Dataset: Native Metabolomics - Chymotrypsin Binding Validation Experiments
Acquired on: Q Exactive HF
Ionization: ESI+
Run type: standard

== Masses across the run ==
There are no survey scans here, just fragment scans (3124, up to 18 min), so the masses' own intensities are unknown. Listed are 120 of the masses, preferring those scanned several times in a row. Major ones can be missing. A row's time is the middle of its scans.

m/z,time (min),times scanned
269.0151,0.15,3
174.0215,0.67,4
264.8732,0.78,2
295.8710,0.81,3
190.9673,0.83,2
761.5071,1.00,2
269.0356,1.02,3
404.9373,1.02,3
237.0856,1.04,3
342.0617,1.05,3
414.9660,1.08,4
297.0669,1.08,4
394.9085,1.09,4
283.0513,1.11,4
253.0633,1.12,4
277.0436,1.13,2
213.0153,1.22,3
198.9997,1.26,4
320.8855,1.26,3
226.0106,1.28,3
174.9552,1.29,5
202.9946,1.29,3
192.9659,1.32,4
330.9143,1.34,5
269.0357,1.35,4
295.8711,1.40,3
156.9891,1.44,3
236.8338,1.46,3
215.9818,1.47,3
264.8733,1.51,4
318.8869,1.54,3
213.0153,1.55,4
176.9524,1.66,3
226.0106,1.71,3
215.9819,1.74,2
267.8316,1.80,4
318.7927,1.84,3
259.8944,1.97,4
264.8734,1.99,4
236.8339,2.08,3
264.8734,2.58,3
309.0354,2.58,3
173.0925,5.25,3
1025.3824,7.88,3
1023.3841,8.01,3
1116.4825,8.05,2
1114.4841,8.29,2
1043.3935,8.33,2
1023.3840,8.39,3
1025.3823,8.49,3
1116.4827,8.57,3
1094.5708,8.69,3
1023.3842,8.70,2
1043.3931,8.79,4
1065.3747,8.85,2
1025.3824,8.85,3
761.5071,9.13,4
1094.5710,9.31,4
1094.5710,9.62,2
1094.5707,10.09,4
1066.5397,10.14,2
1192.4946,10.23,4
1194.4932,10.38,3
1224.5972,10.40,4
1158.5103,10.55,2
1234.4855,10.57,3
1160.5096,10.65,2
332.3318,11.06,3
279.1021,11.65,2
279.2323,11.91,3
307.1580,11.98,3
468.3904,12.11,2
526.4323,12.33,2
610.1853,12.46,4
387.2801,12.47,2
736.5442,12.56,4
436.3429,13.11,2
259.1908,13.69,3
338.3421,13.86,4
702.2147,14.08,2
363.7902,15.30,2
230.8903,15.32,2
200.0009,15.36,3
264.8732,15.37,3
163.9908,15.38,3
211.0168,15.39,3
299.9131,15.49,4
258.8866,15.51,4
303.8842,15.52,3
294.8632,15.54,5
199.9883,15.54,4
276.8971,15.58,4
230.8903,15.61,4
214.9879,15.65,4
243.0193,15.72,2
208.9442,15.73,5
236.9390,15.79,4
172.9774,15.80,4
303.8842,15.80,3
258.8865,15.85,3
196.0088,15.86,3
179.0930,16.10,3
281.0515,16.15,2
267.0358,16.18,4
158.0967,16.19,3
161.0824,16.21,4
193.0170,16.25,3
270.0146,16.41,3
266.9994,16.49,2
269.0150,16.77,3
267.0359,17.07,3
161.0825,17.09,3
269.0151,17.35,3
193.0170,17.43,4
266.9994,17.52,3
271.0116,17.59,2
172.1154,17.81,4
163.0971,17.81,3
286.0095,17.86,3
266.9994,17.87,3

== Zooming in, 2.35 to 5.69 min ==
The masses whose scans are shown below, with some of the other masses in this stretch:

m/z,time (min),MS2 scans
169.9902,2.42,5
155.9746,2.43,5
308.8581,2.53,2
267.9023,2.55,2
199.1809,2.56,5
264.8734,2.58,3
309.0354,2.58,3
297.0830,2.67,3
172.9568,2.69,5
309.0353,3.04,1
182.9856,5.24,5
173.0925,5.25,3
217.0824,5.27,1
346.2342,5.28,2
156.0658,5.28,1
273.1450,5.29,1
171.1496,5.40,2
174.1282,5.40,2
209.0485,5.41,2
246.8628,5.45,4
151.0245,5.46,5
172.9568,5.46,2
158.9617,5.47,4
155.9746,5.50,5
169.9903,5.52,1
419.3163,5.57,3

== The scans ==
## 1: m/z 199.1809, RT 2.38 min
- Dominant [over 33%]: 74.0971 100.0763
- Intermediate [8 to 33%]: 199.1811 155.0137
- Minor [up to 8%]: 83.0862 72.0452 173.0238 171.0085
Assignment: C11H23N2O+; most likely C11H22N2O as [M+H]+. No structure assigned.
Peaks: 199.1811 C11H23N2O+ precursor | 100.0763 C5H10NO+ | 83.0862 C6H11+ | 74.0971 C4H12N+ | 72.0452 C3H6NO+
Candidates for C11H22N2O [M+H]+, with the chance of each: 3-cyclohexyl-1,1-diethylurea, CCN(CC)C(=O)NC1CCCCC1, p=20% | none of these, p=80%

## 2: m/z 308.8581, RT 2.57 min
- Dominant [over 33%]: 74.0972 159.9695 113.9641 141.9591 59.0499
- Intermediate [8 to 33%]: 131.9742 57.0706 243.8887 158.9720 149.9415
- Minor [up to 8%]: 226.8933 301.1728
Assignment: Likely inorganic or metal-containing ion.

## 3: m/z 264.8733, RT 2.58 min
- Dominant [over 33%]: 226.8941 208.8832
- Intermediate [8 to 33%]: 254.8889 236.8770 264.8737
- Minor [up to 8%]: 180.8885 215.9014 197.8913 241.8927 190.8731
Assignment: Likely inorganic or metal-containing ion.

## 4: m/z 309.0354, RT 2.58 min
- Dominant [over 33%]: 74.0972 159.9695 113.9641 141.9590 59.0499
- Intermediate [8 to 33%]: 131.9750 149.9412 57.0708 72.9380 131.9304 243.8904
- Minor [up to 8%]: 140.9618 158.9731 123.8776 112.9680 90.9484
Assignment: Likely inorganic or metal-containing ion.

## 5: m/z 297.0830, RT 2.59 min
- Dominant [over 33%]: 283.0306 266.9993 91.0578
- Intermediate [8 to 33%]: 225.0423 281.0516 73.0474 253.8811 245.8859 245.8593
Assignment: Likely iron adduct ion: FeC10H25O4S+.

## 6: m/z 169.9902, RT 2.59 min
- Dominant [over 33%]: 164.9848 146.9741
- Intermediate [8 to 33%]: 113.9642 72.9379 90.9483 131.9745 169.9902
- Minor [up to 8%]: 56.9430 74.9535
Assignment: Likely inorganic or metal-containing ion.

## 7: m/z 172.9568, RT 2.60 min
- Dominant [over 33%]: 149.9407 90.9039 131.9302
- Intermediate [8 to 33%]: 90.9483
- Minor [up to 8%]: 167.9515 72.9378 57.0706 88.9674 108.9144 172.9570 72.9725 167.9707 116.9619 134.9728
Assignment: Likely inorganic or metal-containing ion.

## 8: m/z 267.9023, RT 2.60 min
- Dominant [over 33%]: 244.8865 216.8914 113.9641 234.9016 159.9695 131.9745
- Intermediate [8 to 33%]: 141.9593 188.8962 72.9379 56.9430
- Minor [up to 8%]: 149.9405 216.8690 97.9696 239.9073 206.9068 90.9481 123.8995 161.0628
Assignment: Likely inorganic or metal-containing ion.

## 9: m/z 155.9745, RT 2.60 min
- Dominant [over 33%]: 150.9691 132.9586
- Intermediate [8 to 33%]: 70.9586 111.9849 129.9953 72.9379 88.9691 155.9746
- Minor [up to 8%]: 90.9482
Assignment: Likely inorganic or metal-containing ion.

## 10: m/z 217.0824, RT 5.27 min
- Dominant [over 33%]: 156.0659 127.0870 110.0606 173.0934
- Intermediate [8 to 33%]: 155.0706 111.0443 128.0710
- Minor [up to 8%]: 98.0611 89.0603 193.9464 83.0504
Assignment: Tentative composition C8H13N2O5+. Class: Carboxylic acids and derivatives.
Peaks: 173.0934 C7H13N2O3+ | 156.0659 C7H10NO3+ | 128.0710 C6H10NO2+ | 127.0870 C6H11N2O+ | 111.0443 C6H7O2+ | 110.0606 C6H8NO+ | 98.0611 C5H8NO+ | 89.0603 C4H9O2+

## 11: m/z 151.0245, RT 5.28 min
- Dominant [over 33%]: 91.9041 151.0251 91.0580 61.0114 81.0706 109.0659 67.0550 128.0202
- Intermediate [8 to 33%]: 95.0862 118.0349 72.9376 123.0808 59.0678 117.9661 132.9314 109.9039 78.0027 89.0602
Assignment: Not annotated.

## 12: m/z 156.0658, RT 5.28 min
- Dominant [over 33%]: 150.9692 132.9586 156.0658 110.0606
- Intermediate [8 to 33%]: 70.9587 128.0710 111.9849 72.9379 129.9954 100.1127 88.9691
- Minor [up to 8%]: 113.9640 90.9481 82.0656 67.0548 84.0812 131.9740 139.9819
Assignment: Composition C7H10NO3+; not identified further. Another ion of the same compound would help confirm this. Much of the strong signal is not assigned to this ion.

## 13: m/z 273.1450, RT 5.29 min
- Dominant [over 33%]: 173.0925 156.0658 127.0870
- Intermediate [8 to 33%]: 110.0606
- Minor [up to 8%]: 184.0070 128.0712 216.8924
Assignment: C12H21N2O5+; most likely C12H20N2O5 as [M+H]+. No structure assigned.
Peaks: 173.0925 C7H13N2O3+ | 156.0658 C7H10NO3+ | 127.0870 C6H11N2O+ | 110.0606 C6H8NO+
Candidates for C12H20N2O5 [M+H]+, with the chance of each: CC(C)(C)OC(=O)NC(CC1CCNC1=O)C(=O)O, p=11% | none of these, p=89%

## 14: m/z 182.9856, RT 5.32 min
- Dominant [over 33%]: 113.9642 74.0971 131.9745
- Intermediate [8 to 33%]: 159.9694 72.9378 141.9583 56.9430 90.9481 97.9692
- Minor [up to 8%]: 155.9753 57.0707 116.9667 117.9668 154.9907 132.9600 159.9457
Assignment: Likely inorganic or metal-containing ion.

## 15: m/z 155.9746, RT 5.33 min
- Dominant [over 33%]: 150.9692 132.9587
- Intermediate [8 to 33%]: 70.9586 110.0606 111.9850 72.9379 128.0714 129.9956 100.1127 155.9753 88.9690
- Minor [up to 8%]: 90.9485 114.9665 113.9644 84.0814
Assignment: Likely inorganic or metal-containing ion.

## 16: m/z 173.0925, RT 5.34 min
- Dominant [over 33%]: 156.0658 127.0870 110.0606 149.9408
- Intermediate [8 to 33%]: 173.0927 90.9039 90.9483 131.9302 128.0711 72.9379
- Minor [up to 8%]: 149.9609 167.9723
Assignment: Composition C7H13N2O3+; not identified further. Class: Carboxylic acids and derivatives.
Peaks: 173.0927 C7H13N2O3+ precursor | 156.0658 C7H10NO3+ | 128.0711 C6H10NO2+ | 127.0870 C6H11N2O+ | 110.0606 C6H8NO+

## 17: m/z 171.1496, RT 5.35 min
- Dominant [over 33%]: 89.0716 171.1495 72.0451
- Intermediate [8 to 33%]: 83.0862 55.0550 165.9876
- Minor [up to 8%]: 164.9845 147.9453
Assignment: C9H19N2O+; most likely C9H18N2O as [M+H]+. No structure assigned.
Peaks: 171.1495 C9H19N2O+ precursor | 89.0716 C3H9N2O+ | 83.0862 C6H11+ | 72.0451 C3H6NO+ | 55.0550 C4H7+
Candidates for C9H18N2O [M+H]+, with the chance of each: 3-Cyclohexyl-1,1-dimethylurea, CN(C)C(=O)NC1CCCCC1, p=23% | none of these, p=77%

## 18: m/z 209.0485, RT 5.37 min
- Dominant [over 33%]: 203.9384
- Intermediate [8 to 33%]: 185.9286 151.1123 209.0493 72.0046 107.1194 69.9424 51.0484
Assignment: Likely inorganic or metal-containing ion. This scan alone may not settle the call.

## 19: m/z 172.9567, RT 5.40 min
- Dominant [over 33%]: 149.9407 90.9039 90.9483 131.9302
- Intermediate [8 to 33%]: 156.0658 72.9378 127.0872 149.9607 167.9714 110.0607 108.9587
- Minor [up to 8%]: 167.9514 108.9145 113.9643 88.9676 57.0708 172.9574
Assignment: Likely inorganic or metal-containing ion.

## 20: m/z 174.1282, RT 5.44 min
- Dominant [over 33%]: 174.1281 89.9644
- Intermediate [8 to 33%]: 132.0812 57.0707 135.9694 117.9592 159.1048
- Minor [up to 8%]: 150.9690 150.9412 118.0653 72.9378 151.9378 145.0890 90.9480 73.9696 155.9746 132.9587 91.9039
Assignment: Composition C12H16N+; not identified further.

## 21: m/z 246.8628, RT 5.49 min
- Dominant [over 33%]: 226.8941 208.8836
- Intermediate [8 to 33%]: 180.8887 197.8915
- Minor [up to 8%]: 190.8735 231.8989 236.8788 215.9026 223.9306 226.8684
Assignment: Likely inorganic or metal-containing ion.

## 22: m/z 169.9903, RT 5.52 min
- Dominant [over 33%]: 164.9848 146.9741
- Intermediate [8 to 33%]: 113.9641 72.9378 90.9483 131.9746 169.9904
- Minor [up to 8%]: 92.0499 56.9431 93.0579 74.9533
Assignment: Likely inorganic or metal-containing ion.

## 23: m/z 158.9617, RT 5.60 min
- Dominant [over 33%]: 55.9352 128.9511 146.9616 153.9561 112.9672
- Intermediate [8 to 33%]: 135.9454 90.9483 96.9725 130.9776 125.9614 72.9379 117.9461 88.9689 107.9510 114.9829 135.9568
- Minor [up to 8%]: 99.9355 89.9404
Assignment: Likely salt cluster ion.

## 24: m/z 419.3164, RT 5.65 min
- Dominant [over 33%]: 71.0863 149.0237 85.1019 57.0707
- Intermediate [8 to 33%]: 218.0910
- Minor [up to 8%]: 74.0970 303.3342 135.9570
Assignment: Tentative formulas, best first: C26H43O4+ 0.83. Top candidate: [M+H]+ of C26H42O4. Assuming C26H43O4+: assigned ions: 149.0237 C8H5O3+, 85.1019 C6H13+, 71.0863 C5H11+, 57.0707 C4H9+.

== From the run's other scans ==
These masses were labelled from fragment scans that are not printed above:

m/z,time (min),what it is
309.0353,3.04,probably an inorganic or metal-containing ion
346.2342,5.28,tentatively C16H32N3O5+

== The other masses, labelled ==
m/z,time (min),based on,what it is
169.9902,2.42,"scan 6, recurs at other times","probably an inorganic or metal-containing ion (perhaps background, or a peak's tail)"
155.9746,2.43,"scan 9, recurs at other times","probably an inorganic or metal-containing ion (perhaps background, or a peak's tail)"
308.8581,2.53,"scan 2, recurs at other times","probably an inorganic or metal-containing ion (perhaps background, or a peak's tail)"
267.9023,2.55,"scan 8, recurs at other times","probably an inorganic or metal-containing ion (perhaps background, or a peak's tail)"
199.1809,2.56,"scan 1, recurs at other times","probably C11H22N2O [M+H]+ (perhaps background, or a peak's tail)"
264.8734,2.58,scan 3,probably an inorganic or metal-containing ion
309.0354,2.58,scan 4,probably an inorganic or metal-containing ion
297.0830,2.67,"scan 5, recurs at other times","probably an iron adduct ion (perhaps background, or a peak's tail)"
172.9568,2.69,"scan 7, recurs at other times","probably an inorganic or metal-containing ion (perhaps background, or a peak's tail)"
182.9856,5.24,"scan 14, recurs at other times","probably an inorganic or metal-containing ion (perhaps background, or a peak's tail)"
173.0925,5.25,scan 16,C7H13N2O3+
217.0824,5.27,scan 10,tentatively C8H13N2O5+
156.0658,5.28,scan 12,probably C7H10NO3+ (the spectrum may be mixed)
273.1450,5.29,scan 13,probably C12H20N2O5 [M+H]+
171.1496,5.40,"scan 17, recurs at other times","probably C9H18N2O [M+H]+ (perhaps background, or a peak's tail)"
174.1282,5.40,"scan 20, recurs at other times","probably C12H16N+ (perhaps background, or a peak's tail)"
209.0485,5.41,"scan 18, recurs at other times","probably an inorganic or metal-containing ion (perhaps background, or a peak's tail)"
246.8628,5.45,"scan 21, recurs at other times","probably an inorganic or metal-containing ion (perhaps background, or a peak's tail)"
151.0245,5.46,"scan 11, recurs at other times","unknown (perhaps background, or a peak's tail)"
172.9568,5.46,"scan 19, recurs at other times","probably an inorganic or metal-containing ion (perhaps background, or a peak's tail)"
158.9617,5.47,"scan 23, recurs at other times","probably a salt cluster ion (perhaps background, or a peak's tail)"
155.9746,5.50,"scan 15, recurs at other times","probably an inorganic or metal-containing ion (perhaps background, or a peak's tail)"
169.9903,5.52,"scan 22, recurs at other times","probably an inorganic or metal-containing ion (perhaps background, or a peak's tail)"
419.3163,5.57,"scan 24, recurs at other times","unknown (perhaps background, or a peak's tail)"